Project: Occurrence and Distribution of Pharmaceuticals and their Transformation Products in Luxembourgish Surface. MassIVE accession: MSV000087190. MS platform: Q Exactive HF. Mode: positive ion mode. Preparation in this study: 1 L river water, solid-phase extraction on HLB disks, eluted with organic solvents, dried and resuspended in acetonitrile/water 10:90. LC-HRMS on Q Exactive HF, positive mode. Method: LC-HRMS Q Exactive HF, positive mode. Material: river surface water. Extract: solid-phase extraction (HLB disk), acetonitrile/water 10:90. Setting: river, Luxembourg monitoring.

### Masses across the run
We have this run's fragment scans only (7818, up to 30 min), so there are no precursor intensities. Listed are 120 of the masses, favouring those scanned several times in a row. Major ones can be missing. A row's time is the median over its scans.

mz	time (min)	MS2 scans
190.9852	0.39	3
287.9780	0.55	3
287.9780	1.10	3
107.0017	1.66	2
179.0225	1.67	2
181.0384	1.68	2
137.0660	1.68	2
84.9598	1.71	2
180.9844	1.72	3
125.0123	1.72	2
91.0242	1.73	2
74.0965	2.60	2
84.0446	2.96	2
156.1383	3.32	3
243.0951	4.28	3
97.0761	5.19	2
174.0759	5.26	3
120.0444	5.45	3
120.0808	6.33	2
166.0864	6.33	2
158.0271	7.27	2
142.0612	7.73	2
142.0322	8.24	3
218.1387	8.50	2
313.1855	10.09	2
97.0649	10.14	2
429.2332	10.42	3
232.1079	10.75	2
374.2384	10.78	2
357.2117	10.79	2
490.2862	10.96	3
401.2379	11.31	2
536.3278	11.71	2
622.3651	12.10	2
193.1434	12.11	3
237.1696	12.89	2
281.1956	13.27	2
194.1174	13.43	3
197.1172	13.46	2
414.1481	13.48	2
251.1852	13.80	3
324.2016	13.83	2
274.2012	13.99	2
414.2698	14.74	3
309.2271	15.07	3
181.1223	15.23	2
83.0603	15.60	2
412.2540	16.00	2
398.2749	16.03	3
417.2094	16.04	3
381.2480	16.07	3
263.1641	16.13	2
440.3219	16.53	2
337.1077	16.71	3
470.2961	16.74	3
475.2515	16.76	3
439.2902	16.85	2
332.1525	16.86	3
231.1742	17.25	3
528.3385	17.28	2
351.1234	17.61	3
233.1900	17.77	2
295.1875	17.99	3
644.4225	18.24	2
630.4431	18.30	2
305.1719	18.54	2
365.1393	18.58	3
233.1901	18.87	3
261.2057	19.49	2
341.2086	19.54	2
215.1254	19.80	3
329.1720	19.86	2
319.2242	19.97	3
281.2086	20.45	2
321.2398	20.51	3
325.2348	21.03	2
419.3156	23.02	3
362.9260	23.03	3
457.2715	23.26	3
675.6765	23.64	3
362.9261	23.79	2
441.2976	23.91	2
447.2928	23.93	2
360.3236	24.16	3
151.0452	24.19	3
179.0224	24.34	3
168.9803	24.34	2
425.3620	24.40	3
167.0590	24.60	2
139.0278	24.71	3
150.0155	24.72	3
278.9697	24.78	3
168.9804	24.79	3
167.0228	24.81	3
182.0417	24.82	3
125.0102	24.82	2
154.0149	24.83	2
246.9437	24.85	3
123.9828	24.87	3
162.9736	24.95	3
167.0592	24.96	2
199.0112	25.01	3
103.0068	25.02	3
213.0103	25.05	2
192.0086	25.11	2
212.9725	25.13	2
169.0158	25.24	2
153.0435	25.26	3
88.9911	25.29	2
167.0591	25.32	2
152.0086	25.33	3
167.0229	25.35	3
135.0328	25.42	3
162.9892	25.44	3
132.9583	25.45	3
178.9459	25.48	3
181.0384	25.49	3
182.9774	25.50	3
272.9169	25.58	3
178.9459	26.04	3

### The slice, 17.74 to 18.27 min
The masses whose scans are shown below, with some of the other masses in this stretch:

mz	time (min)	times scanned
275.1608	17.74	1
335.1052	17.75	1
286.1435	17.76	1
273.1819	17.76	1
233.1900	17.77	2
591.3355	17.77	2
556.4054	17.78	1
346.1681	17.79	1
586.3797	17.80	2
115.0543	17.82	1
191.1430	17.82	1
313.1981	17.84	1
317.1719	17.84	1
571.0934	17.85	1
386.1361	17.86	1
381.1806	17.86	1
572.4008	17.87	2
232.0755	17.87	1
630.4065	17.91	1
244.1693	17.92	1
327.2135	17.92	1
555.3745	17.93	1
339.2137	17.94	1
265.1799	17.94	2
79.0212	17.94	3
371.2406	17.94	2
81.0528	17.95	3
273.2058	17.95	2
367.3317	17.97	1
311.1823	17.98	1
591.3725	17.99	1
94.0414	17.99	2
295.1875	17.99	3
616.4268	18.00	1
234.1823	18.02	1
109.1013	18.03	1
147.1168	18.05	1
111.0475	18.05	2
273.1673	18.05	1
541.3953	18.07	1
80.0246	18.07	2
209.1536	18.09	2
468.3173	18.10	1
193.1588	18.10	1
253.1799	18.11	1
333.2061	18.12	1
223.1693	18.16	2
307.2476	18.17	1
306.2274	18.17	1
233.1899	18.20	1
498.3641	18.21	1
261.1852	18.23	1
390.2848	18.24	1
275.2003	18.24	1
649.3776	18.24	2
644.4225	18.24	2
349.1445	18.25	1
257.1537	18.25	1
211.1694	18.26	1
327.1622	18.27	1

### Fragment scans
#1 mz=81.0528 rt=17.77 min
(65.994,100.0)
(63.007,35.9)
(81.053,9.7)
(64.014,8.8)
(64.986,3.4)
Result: Best ion formula, uncertain: C5H6N+. The selected precursor is its M+1 isotope peak.

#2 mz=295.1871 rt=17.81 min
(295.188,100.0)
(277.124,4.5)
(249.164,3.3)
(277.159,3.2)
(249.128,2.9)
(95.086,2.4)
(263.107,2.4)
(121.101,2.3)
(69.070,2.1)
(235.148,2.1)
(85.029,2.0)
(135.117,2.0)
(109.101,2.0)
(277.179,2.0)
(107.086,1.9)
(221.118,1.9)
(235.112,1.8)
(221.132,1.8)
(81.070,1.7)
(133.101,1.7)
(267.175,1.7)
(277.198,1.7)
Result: Best ion formula, uncertain: C15H28NaO4+. Another ion of the same compound would help confirm this.

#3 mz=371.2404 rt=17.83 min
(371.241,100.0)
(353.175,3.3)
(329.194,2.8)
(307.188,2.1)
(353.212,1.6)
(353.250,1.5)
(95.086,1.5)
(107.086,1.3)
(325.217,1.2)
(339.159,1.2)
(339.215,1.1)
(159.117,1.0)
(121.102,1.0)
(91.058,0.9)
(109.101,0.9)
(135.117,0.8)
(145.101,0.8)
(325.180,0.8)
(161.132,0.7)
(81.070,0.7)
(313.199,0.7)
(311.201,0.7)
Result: Best ion formula, uncertain: C18H36NaO6+. A better scan would help confirm this.
Peaks: 371.241 C18H36NaO6+ precursor | 339.215 C17H32NaO5+ | 329.194 C15H30NaO6+ | 313.199 C15H30NaO5+ | 161.132 C12H17+ | 159.117 C12H15+ | 145.101 C11H13+ | 135.117 C10H15+ | 121.102 C9H13+ | 109.101 C8H13+ | 107.086 C8H11+ | 95.086 C7H11+ | 81.070 C6H9+

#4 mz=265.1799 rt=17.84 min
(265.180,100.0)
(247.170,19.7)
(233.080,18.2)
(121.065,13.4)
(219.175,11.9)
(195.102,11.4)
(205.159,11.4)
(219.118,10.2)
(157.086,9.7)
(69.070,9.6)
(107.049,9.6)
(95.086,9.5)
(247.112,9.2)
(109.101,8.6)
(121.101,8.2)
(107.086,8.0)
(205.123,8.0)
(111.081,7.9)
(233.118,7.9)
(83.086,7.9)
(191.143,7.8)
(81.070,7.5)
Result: Ion formula C16H25O3+; adduct and structure open. A better scan would help confirm this.
Peaks: 265.180 C16H25O3+ precursor | 247.170 C16H23O2+ | 219.175 C15H23O+ | 205.159 C14H21O+ | 205.123 C13H17O2+ | 195.102 C11H15O3+ | 191.143 C13H19O+ | 157.086 C8H13O3+ | 121.101 C9H13+ | 121.065 C8H9O+ | 111.081 C7H11O+ | 109.101 C8H13+ | 107.086 C8H11+ | 107.049 C7H7O+ | 95.086 C7H11+ | 83.086 C6H11+ | 81.070 C6H9+ | 69.070 C5H9+

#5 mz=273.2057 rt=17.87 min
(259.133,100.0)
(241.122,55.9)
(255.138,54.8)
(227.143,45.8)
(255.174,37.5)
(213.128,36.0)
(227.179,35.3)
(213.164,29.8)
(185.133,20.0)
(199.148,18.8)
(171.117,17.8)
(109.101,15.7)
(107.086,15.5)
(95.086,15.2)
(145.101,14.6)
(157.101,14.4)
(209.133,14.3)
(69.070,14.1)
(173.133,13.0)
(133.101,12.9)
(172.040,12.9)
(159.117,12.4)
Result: Low-mass fragments fit 109.101 C8H13+, 95.086 C7H11+, 69.070 C5H9+.

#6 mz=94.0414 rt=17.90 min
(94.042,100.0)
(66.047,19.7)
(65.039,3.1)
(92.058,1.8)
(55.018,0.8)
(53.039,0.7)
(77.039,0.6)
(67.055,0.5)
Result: Neutral losses: CO to 66.047. Low-mass fragments fit 65.039 C5H5+.

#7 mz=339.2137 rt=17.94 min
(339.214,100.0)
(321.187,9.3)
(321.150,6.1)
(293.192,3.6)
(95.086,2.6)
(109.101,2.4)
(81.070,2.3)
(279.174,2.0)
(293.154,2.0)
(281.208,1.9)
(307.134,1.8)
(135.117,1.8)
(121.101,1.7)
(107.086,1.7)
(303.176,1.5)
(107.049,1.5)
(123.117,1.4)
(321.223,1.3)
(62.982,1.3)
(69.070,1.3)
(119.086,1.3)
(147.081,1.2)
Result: Low-mass fragments fit 135.117 C10H15+, 123.117 C9H15+, 121.101 C9H13+, 119.086 C9H11+, 109.101 C8H13+, 107.086 C8H11+, 107.049 C7H7O+, 95.086 C7H11+, 81.070 C6H9+, 69.070 C5H9+.

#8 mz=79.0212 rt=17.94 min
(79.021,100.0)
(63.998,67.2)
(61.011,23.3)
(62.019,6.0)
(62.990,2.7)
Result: Dimethyl sulfoxide, C[S+](C)[O-]; C2H6OS, [M+H]+. No standard was run.
Possible structures for C2H6OS [M+H]+ (probability): Dimethyl sulfoxide, C[S+](C)[O-]: 0.90 | not listed: 0.10
Peaks: 79.021 C2H7OS+ precursor | 61.011 C2H5S+

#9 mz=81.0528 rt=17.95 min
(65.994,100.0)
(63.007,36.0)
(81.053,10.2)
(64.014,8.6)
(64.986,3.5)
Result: Best ion formula, uncertain: C5H6N+. The selected precursor is its M+1 isotope peak.

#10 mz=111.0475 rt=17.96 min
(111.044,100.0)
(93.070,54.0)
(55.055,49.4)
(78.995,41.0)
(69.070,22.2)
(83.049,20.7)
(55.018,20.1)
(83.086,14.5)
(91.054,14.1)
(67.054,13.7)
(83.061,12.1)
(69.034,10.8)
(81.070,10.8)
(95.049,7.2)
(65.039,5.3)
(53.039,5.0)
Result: Unassigned.

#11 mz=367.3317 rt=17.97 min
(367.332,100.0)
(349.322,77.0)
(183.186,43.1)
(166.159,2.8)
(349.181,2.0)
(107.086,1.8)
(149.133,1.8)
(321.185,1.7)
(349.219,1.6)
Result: Likely 1,13-diazacyclotetracosane-2,14-dione, O=C1CCCCCCCCCCNC(=O)CCCCCCCCCCN1 (C22H42N2O2, [M+H]+).
Possible structures for C22H42N2O2 [M+H]+ (probability): 1,13-diazacyclotetracosane-2,14-dione, O=C1CCCCCCCCCCNC(=O)CCCCCCCCCCN1: 0.77 | not listed: 0.23
Peaks: 367.332 C22H43N2O2+ precursor | 349.322 C22H41N2O+ | 183.186 C11H23N2+

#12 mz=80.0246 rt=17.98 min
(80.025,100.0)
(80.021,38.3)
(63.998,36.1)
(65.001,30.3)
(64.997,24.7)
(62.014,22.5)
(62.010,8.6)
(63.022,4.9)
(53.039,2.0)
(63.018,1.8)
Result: Ion formula C2H7OS+; adduct and structure open. The selected precursor is its M+1 isotope peak.

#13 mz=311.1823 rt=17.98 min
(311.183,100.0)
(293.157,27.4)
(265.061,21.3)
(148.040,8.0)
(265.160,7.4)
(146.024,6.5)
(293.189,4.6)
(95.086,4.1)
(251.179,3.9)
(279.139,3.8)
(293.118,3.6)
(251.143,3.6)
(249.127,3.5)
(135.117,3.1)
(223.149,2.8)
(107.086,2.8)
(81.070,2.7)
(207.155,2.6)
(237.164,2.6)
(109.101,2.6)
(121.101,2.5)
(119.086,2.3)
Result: Low-mass fragments fit 135.117 C10H15+, 121.101 C9H13+, 119.086 C9H11+, 109.101 C8H13+, 107.086 C8H11+, 95.086 C7H11+, 81.070 C6H9+.

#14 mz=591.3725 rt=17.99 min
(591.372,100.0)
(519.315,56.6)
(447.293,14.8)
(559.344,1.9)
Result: Best ion formula, uncertain: C28H56NaO11+. Another ion of the same compound would help confirm this.
Peaks: 591.372 C28H56NaO11+ precursor | 519.315 C24H48NaO10+ | 447.293 C21H44NaO8+

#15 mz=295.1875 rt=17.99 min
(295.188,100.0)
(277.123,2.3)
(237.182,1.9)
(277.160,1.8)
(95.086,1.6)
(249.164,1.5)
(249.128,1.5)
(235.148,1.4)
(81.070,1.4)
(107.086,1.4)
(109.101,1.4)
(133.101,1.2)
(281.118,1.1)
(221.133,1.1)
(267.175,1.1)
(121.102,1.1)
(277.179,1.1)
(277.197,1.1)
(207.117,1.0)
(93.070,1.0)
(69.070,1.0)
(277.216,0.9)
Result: Low-mass fragments fit 109.101 C8H13+, 95.086 C7H11+, 93.070 C7H9+, 81.070 C6H9+, 69.070 C5H9+.

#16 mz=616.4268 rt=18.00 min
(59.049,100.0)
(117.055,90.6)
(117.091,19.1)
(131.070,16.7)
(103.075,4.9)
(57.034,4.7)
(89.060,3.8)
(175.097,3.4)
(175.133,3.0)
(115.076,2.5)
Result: C29H62NO12+; most likely C29H58O12 as [M+NH4]+. No structure assigned.
Possible structures for C29H58O12 [M+NH4]+ (probability): CC(O)COC(C)COC(C)COC(C)COC(C)COC(C)COC(C)COC(C)COC(C)COCC(=O)O (in silico): 0.14 | CC(CO)OCC(C)OCC(C)OCC(C)OCC(C)OCC(C)OCC(C)OCC(C)OCC(C)OCC(=O)O (in silico): 0.04 | not listed: 0.82
Peaks: 131.070 C6H11O3+ | 117.091 C6H13O2+ | 117.055 C5H9O3+ | 103.075 C5H11O2+ | 59.049 C3H7O+ | 57.034 C3H5O+

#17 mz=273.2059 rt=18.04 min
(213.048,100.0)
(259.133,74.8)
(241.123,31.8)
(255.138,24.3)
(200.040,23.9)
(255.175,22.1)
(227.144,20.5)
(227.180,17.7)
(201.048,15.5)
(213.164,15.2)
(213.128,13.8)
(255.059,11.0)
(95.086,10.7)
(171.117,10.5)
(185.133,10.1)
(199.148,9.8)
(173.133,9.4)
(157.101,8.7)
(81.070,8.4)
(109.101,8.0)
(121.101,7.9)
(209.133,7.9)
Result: Best ion formula, uncertain: C15H29O4+. This spectrum alone may not be enough to confirm it.

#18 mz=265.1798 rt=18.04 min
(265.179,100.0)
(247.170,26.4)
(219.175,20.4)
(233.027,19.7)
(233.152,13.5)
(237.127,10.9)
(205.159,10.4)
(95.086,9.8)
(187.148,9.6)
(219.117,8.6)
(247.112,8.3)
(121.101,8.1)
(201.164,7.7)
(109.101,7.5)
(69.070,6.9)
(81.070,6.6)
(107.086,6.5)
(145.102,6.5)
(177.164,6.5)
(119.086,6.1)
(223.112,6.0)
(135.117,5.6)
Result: Neutral losses: H2O to 247.170, CH2O2 to 219.175, C2H4O2 to 205.159, CH2O2 + H2O to 201.164. Low-mass fragments fit 145.102 C11H13+, 135.117 C10H15+, 121.101 C9H13+, 119.086 C9H11+, 109.101 C8H13+, 107.086 C8H11+, 95.086 C7H11+, 81.070 C6H9+, 69.070 C5H9+.

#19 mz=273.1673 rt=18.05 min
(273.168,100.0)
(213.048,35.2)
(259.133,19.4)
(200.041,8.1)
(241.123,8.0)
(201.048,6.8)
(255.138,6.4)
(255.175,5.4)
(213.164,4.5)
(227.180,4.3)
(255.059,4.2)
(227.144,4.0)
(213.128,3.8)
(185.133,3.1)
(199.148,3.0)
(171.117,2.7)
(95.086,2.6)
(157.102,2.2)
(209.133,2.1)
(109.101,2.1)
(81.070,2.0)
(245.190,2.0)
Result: Low-mass fragments fit 171.117 C13H15+, 157.102 C12H13+, 109.101 C8H13+, 95.086 C7H11+, 81.070 C6H9+.

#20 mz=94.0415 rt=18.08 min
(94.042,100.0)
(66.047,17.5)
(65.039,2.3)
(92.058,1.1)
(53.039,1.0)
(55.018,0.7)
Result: Neutral losses: CO to 66.047. Low-mass fragments fit 65.039 C5H5+, 53.039 C4H5+.

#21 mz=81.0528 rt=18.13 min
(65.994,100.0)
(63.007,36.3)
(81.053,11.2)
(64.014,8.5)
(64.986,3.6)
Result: Best ion formula, uncertain: C5H6N+. The selected precursor is its M+1 isotope peak.

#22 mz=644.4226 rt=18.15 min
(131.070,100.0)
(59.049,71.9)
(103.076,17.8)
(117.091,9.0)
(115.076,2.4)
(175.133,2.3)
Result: C30H62NO13+; most likely C30H58O13 as [M+NH4]+. No structure assigned.
Peaks: 131.070 C6H11O3+ | 117.091 C6H13O2+ | 103.076 C5H11O2+ | 59.049 C3H7O+

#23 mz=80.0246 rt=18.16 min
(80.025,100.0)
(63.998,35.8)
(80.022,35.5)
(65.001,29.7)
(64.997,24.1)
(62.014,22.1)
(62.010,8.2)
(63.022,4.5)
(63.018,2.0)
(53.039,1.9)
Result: Ion formula C2H7OS+; adduct and structure open. The selected precursor is its M+1 isotope peak.

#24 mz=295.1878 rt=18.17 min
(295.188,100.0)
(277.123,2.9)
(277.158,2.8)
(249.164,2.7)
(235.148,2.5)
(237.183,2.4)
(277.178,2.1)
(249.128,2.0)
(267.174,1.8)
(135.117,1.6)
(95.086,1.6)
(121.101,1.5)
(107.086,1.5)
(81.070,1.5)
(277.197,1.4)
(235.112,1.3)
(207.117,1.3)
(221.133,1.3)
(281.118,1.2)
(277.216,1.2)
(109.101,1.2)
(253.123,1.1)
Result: Best ion formula, uncertain: C15H28NaO4+. Another ion of the same compound would help confirm this.

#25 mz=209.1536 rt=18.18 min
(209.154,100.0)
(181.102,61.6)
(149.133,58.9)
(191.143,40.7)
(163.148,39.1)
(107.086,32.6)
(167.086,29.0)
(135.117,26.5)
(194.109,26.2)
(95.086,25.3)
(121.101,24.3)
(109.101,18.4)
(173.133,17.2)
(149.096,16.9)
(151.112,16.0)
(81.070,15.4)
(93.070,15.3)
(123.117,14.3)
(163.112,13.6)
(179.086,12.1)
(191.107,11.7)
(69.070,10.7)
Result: Ion formula C13H21O2+; adduct and structure open.
Peaks: 209.154 C13H21O2+ precursor | 191.143 C13H19O+ | 173.133 C13H17+ | 163.148 C12H19+ | 163.112 C11H15O+ | 151.112 C10H15O+ | 149.133 C11H17+ | 149.096 C10H13O+ | 135.117 C10H15+ | 123.117 C9H15+ | 121.101 C9H13+ | 109.101 C8H13+ | 107.086 C8H11+ | 95.086 C7H11+ | 93.070 C7H9+ | 81.070 C6H9+ | 69.070 C5H9+

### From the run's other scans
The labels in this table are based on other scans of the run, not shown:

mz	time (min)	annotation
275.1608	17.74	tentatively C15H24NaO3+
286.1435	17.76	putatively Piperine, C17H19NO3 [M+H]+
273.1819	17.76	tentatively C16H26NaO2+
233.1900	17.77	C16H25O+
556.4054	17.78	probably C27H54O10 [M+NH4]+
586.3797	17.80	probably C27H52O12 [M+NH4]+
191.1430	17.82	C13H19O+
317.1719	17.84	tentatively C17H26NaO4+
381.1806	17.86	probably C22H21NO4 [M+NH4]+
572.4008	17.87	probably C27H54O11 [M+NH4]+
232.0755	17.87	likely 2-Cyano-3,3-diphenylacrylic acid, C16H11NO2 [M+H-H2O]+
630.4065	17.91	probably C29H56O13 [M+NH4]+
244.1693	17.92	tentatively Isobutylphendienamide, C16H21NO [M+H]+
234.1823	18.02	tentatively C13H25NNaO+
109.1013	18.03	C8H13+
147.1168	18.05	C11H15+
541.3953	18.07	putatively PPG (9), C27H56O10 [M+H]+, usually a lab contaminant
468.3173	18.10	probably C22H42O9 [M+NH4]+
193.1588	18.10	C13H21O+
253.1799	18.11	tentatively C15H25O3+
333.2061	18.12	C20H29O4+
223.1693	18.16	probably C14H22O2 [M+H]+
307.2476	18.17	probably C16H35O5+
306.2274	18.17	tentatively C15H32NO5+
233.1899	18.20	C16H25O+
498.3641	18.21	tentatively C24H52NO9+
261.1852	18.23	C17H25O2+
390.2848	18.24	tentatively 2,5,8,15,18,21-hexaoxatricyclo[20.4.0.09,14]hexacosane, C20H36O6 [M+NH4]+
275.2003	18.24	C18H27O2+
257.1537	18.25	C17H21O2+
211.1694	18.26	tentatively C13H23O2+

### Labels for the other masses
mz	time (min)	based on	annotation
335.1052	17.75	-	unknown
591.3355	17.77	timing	probably [M+Na]+ of the molecule that gives 586.3797 (C27H52O12)
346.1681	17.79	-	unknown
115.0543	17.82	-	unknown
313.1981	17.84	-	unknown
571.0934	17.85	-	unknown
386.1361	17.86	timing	probably [M+Na]+ of the molecule that gives 381.1806 (C22H21NO4)
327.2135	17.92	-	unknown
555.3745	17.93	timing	probably [M+H]+ of the molecule that gives 572.4008 (C27H54O11)
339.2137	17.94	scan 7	unknown
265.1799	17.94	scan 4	probably C16H25O3+
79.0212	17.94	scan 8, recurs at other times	Dimethyl sulfoxide, C2H6OS [M+H]+, usually a lab contaminant (perhaps background, or a peak's tail)
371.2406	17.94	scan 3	tentatively C18H36NaO6+
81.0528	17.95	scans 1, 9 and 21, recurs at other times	perhaps an isotope peak of C5H6N+ (perhaps background, or a peak's tail)
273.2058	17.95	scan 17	tentatively C15H29O4+
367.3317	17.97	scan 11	likely 1,13-diazacyclotetracosane-2,14-dione, C22H42N2O2 [M+H]+, usually a lab contaminant
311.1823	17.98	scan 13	unknown
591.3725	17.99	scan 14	tentatively C28H56NaO11+
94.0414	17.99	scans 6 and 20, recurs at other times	unknown (perhaps background, or a peak's tail)
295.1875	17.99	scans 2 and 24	tentatively C15H28NaO4+
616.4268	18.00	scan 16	probably C29H58O12 [M+NH4]+
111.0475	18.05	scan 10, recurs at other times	unknown (perhaps background, or a peak's tail)
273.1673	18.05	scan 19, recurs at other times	unknown (perhaps background, or a peak's tail)
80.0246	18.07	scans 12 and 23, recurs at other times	perhaps an isotope peak of C2H7OS+ (perhaps background, or a peak's tail)
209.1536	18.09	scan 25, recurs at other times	C13H21O2+ (perhaps background, or a peak's tail)
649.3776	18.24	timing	probably [M+Na]+ of the molecule that gives 644.4225 (C30H58O13)
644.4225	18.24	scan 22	probably C30H58O13 [M+NH4]+
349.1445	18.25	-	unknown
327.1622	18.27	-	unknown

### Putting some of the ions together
- At 17.80 min, 2 masses probably come from one molecule, C27H52O12: 586.3797 [M+NH4]+ and 591.3355 [M+Na]+.
- At 17.86 min, 2 masses probably come from one molecule, C22H21NO4: 381.1806 [M+NH4]+ and 386.1361 [M+Na]+.
- At 17.87 min, 2 masses probably come from one molecule, C27H54O11: 572.4008 [M+NH4]+ and 555.3745 [M+H]+.
- At 18.24 min, 2 masses probably come from one molecule, C30H58O13: 644.4225 [M+NH4]+ and 649.3776 [M+Na]+.